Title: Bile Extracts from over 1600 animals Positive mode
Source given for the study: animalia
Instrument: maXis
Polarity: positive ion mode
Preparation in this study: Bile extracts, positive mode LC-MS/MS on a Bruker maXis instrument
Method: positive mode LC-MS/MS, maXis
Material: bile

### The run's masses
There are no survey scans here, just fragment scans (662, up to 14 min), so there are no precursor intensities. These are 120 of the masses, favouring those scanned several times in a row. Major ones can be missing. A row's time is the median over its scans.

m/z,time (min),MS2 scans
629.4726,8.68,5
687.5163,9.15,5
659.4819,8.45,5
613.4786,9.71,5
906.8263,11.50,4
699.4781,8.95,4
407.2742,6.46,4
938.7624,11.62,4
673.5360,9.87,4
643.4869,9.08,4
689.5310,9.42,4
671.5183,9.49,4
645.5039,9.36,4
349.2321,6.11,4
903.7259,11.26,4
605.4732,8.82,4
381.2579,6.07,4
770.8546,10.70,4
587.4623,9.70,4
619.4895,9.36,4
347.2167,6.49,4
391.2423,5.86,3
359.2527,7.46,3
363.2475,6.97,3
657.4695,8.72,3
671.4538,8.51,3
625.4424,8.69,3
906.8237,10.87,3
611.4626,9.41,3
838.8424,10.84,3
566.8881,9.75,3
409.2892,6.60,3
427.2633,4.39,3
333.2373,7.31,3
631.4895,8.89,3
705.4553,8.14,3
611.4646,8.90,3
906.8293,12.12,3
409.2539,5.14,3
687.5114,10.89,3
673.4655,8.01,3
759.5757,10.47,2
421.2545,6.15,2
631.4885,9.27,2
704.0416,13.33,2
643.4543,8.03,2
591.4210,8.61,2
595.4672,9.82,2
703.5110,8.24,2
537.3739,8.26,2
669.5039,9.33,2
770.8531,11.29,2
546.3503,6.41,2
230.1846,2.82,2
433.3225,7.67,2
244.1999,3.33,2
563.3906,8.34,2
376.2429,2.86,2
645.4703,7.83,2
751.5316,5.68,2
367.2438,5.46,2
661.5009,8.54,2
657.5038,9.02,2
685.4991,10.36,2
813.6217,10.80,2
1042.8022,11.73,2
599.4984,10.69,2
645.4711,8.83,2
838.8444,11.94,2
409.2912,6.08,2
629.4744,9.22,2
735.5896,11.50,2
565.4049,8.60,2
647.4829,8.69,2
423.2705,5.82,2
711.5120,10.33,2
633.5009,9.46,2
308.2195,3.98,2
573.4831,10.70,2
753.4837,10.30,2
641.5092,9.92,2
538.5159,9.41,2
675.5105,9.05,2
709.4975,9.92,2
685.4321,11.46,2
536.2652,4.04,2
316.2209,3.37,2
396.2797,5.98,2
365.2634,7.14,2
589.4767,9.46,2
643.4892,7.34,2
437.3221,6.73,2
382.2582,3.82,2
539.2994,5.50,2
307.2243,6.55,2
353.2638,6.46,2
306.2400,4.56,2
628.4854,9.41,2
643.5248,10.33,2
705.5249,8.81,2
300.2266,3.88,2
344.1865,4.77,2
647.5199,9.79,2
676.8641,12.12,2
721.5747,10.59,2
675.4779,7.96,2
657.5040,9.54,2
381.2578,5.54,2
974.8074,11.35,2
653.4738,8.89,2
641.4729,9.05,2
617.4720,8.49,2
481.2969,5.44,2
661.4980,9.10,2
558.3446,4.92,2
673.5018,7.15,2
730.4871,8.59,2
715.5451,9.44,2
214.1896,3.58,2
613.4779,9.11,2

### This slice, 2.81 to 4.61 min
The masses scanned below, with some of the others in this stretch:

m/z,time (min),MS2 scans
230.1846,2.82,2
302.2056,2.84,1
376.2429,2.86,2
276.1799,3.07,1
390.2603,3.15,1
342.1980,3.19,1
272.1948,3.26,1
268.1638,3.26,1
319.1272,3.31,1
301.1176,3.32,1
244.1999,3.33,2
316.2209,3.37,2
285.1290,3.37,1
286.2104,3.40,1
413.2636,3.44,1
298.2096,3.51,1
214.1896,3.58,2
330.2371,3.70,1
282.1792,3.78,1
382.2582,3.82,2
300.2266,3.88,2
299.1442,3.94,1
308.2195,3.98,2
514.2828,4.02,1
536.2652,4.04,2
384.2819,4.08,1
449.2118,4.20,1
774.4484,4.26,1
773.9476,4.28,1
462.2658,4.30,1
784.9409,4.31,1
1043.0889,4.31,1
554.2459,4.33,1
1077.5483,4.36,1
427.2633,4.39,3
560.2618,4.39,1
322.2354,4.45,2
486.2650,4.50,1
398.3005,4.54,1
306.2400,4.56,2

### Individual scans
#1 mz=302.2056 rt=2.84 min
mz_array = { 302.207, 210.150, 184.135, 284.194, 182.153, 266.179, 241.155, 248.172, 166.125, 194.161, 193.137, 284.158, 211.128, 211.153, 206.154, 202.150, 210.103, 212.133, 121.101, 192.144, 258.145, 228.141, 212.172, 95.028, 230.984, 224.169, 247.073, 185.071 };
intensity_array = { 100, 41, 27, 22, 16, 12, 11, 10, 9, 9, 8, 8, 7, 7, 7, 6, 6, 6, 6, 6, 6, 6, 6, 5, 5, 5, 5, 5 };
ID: Ion formula probably C14H28N3O4+. A better scan would help confirm this.

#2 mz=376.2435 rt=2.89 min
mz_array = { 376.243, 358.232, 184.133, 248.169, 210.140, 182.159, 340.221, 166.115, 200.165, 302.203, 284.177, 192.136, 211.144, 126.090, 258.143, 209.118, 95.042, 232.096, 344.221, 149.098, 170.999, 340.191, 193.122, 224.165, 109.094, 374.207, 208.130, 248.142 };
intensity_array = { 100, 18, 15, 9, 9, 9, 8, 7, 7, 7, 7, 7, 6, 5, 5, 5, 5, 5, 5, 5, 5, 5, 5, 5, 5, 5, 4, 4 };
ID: Losses from the precursor: H2O to 358.232, 2 H2O to 340.221.

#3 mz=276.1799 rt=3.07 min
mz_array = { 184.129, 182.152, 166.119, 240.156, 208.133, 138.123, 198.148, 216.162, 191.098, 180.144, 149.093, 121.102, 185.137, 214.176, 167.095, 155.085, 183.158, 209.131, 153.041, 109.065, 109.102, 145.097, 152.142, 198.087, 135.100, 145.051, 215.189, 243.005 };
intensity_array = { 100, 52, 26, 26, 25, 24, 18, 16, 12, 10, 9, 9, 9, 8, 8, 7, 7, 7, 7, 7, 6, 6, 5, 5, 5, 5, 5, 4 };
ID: Fragments with one fitting formula: 121.102 C9H13+, 109.102 C8H13+.

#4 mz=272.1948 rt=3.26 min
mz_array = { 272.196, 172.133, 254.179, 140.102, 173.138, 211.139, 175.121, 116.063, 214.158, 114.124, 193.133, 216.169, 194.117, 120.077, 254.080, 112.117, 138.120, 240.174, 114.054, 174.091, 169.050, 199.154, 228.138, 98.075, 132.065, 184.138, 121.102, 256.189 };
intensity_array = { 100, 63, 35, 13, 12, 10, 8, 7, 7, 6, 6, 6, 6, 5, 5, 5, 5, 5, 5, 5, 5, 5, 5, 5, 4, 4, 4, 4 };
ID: Fragments with one fitting formula: 132.065 C5H10NO3+.

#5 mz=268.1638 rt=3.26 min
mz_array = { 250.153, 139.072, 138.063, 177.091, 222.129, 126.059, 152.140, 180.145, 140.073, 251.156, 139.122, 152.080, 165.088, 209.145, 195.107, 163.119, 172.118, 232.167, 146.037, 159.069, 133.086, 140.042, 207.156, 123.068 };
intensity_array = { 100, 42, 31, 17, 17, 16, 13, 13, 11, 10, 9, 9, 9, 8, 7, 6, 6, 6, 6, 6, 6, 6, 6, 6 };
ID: Ion C13H22N3O3+, likely [M+H]+ of C13H21N3O3; structure open. A better scan would help confirm this. Estimated probability 0.72.
Assigned peaks:
- m/z 139.122 C8H15N2+ (C5H7NO3 lost)
- m/z 177.091 C11H13O2+ (C2H9N3O lost)
- m/z 250.153 C13H20N3O2+ (H2O lost)

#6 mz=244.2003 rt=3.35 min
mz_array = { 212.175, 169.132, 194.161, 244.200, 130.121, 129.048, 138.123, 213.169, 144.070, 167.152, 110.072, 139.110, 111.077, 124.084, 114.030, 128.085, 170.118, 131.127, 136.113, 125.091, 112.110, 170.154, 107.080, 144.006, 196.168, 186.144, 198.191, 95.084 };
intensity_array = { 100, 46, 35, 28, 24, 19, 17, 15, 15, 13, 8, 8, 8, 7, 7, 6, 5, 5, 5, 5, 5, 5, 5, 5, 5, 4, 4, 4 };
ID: Losses from the precursor: CH4O to 212.175.

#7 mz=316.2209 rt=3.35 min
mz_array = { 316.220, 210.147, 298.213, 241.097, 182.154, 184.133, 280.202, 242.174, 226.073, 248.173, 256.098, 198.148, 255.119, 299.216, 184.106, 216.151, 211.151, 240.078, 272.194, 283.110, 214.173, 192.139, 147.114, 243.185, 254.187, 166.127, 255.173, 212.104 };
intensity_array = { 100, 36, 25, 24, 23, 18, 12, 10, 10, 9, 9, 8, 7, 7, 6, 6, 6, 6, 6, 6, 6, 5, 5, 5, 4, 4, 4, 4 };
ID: Losses from the precursor: 2 H2O to 280.202.

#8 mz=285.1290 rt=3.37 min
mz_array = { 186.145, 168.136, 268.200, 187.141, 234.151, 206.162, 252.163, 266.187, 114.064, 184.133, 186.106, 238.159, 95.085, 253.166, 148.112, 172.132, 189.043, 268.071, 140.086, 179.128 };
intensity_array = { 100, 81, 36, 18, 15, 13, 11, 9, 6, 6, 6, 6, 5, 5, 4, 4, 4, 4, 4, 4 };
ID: Ion formula probably C12H22NaO6+. This ion alone may not settle the call.

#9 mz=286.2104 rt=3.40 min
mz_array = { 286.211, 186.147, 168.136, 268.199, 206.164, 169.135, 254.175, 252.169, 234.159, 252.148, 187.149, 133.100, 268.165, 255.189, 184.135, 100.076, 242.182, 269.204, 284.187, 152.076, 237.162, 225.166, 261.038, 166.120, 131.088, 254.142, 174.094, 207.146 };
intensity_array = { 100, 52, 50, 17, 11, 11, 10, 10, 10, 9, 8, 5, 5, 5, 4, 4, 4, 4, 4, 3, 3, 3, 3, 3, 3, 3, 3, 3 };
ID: Losses from the precursor: H2O to 268.199.

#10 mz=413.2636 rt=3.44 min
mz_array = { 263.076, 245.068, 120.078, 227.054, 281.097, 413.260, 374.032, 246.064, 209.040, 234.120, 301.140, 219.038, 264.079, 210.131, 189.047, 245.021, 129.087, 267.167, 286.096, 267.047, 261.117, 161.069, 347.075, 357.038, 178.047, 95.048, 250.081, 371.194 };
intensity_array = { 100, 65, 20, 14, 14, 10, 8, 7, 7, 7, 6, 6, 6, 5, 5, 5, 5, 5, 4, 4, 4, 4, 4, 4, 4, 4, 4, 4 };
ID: Composition C24H38NaO4+; not identified further. This ion alone may not settle the call. Some main peaks are unassigned, so the spectrum may be mixed.

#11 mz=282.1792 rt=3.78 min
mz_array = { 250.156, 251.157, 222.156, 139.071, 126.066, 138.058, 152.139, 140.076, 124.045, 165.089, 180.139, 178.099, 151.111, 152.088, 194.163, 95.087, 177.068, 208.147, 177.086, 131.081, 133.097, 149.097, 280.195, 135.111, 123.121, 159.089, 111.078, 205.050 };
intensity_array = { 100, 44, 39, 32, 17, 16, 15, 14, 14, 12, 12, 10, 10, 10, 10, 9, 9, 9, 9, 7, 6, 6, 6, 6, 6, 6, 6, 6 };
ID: Composition C14H24N3O3+; not identified further. A better scan would help confirm this. Some main peaks are unassigned, so the spectrum may be mixed.

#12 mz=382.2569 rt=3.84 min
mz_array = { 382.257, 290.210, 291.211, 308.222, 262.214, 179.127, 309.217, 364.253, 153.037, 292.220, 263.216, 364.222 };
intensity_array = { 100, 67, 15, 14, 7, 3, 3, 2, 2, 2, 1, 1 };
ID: Ion formula probably C21H36NO5+. Estimated probability 0.67.
Ranked candidates for C21H35NO5 [M+H]+:
- 2,3-dihydroxypropyl 4-(11-hydroxyundecylamino)benzoate, O=C(OCC(O)CO)c1ccc(NCCCCCCCCCCCO)cc1 (15%)
- something else (85%)
Assigned peaks:
- m/z 179.127 C8H19O4+
- m/z 290.210 C18H28NO2+ (C3H8O3 lost)
- m/z 308.222 C18H30NO3+ (C3H6O2 lost)
- m/z 382.257 precursor

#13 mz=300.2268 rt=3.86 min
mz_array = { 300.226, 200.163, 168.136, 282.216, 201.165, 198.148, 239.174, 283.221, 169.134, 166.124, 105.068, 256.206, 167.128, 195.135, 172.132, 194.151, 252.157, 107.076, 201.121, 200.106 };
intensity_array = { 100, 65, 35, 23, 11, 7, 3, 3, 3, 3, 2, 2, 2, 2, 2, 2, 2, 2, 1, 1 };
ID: C15H30N3O3+ fits the precursor's mass; [M+H]+ of C15H29N3O3. Structure not assigned.
Assigned peaks:
- m/z 166.124 C10H16NO+ (C5H14N2O2 lost)
- m/z 168.136 C10H18NO+ (C5H12N2O2 lost)
- m/z 169.134 C9H17N2O+ (C6H13NO2 lost)
- m/z 198.148 C11H20NO2+ (C4H10N2O lost)
- m/z 200.163 C11H22NO2+ (C4H8N2O lost)
- m/z 239.174 C13H23N2O2+ (C2H7NO lost)
- m/z 282.216 C15H28N3O2+ (H2O lost)
- m/z 300.226 precursor

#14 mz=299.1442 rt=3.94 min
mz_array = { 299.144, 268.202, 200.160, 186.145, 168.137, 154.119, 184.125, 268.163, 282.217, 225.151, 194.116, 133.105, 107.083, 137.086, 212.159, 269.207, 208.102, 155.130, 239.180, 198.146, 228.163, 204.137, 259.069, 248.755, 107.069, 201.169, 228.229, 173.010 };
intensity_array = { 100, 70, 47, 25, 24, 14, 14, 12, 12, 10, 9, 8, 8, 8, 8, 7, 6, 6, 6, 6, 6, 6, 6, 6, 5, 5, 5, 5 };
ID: Ion formula probably C13H24NaO6+. This ion alone may not settle the call.

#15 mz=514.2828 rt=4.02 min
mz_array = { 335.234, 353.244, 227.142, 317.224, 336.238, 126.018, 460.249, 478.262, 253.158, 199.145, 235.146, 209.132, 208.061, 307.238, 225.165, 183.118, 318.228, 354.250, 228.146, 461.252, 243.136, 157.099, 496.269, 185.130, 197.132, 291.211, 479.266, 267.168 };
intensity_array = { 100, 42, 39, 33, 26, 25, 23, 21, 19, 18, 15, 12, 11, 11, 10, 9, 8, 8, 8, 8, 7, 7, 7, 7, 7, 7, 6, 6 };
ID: [M+H]+ of C26H43NO7S, probably 7-oxo-taurodeoxycholate, CC(CCC(=O)NCCS(=O)(=O)O)C1CCC2C3C(=O)CC4CC(O)CCC4(C)C3CC(O)C12C. Estimated probability 0.70.
Ranked candidates for C26H43NO7S [M+H]+:
- 7-oxo-taurodeoxycholate, CC(CCC(=O)NCCS(=O)(=O)O)C1CCC2C3C(=O)CC4CC(O)CCC4(C)C3CC(O)C12C (70%)
- something else (30%)
Assigned peaks:
- m/z 126.018 C5H4NO3+
- m/z 157.099 C12H13+
- m/z 183.118 C14H15+
- m/z 197.132 C15H17+
- m/z 209.132 C16H17+
- m/z 227.142 C16H19O+
- m/z 235.146 C18H19+
- m/z 243.136 C16H19O2+
- m/z 253.158 C18H21O+
- m/z 291.211 C19H31S+
- m/z 317.224 C24H29+
- m/z 335.234 C24H31O+
- m/z 353.244 C24H33O2+
- m/z 460.249 C26H38NO4S+ (3 H2O lost)
- m/z 478.262 C26H40NO5S+ (2 H2O lost)
- m/z 496.269 C26H42NO6S+ (H2O lost)

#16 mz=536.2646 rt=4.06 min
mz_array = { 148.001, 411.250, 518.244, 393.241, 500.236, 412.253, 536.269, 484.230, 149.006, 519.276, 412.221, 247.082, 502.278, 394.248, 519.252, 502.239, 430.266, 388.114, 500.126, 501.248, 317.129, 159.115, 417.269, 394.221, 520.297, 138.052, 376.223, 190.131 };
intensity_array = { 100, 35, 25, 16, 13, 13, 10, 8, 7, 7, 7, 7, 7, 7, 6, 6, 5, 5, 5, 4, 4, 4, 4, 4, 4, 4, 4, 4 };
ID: Appears at about the same time as scan 15, and the two masses fit one molecule, C26H43NO7S, as [M+H]+ there and [M+Na]+ here. That would make the ion C26H43NNaO7S+.
Ranked candidates for C26H43NO7S [M+Na]+:
- 7-oxo-taurodeoxycholate, CC(CCC(=O)NCCS(=O)(=O)O)C1CCC2C3C(=O)CC4CC(O)CCC4(C)C3CC(O)C12C (10%)
- CC(CCC(=O)NCCS(=O)(=O)O)C1CCC2C3C(=O)C(O)C4CC(O)CCC4(C)C3CCC12C (in silico) (7%)
- something else (83%)
Assigned peaks:
- m/z 247.082 C10H15O7+
- m/z 484.230 C22H39NNaO7S+ (C4H4 lost)
- m/z 502.278 C26H41NNaO7+ (H2S lost)
- m/z 536.269 precursor

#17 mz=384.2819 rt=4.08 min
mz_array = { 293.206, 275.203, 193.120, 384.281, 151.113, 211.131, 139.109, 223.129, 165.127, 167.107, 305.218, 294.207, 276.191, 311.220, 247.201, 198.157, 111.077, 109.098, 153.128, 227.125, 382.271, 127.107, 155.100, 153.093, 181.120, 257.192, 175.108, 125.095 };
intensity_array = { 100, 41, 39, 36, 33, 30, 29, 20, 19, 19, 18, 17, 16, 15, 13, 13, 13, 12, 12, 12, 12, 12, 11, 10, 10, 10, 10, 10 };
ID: Fragments with one fitting formula: 151.113 C10H15O+.

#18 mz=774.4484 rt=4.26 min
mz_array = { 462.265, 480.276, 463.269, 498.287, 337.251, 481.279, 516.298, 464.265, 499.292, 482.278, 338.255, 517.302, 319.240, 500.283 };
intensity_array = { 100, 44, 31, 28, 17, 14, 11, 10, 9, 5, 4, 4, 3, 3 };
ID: Ion formula probably C42H64NO12+. This ion alone may not settle the call. Estimated probability 0.57.
Assigned peaks:
- m/z 337.251 C24H33O+
- m/z 464.265 C25H38NO7+

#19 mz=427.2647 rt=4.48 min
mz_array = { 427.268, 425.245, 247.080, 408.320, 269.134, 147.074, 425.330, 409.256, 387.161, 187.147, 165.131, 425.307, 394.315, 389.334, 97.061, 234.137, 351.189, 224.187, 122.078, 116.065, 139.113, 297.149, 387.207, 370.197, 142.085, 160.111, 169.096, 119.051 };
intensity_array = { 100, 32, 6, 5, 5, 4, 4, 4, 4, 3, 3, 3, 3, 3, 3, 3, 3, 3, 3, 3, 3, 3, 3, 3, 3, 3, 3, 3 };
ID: Losses from the precursor: H2O to 409.256. Fragments with one fitting formula: 139.113 C9H15O+.

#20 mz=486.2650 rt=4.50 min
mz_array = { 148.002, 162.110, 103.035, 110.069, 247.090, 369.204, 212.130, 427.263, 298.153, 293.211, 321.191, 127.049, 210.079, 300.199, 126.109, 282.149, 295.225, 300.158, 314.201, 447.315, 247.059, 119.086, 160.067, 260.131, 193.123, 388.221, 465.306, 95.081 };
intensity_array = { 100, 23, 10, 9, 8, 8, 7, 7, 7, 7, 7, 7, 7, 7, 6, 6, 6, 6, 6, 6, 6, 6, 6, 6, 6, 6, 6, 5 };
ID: Fragments with one fitting formula: 119.086 C9H11+.

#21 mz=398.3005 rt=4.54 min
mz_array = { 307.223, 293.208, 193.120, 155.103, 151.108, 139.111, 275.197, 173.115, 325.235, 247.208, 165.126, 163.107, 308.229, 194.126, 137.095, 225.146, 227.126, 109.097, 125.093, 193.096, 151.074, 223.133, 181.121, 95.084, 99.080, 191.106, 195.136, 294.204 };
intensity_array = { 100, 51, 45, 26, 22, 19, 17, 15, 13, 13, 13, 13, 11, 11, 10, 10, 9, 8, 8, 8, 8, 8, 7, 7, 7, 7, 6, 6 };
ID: Tentative formulas, best first: C21H40N3O4+, score 0.19.

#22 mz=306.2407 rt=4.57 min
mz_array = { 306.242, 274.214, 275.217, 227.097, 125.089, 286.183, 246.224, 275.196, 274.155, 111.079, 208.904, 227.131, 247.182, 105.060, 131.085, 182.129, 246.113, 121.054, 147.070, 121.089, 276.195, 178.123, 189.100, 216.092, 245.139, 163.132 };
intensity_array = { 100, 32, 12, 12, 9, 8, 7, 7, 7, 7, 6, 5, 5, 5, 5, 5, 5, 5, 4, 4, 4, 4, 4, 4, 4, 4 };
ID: Composition C19H32NO2+; not identified further. A better scan would help confirm this.

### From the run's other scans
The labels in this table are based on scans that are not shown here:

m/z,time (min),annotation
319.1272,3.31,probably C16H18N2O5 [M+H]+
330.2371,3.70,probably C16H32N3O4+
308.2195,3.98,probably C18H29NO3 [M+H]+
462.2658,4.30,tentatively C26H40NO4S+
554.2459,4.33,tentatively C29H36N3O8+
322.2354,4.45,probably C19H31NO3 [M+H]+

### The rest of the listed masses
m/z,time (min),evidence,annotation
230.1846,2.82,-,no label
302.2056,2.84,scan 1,tentatively C14H28N3O4+
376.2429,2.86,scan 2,no label
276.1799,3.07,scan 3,no label
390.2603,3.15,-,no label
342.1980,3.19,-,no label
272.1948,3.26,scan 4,no label
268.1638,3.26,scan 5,probably C13H21N3O3 [M+H]+
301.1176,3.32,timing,probably [M+H-H2O]+ of the molecule that gives 319.1272 (C16H18N2O5)
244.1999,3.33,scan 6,no label
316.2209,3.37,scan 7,no label
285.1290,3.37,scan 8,tentatively C12H22NaO6+
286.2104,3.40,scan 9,no label
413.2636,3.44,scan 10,probably C24H38NaO4+ (the spectrum may be mixed)
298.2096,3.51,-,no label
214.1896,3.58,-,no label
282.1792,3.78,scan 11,probably C14H24N3O3+ (the spectrum may be mixed)
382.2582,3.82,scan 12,tentatively C21H36NO5+
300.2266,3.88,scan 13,probably C15H29N3O3 [M+H]+
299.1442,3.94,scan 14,tentatively C13H24NaO6+
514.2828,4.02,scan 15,"likely 7-oxo-taurodeoxycholate, C26H43NO7S [M+H]+"
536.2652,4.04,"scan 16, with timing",probably [M+Na]+ of the molecule that gives 514.2828 (likely 7-oxo-taurodeoxycholate)
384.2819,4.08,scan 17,no label
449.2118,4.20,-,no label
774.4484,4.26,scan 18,tentatively C42H64NO12+
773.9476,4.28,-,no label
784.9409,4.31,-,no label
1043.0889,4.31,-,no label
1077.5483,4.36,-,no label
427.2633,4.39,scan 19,no label
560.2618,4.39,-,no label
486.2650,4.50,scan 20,no label
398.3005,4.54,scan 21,no label
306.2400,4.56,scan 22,probably C19H32NO2+

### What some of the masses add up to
- At 3.31 min, 2 masses probably come from one molecule, C16H18N2O5: 319.1272 [M+H]+ and 301.1176 [M+H-H2O]+.
- At 4.02 min, 2 masses probably come from one molecule, likely 7-oxo-taurodeoxycholate (C26H43NO7S): 514.2828 [M+H]+ and 536.2652 [M+Na]+.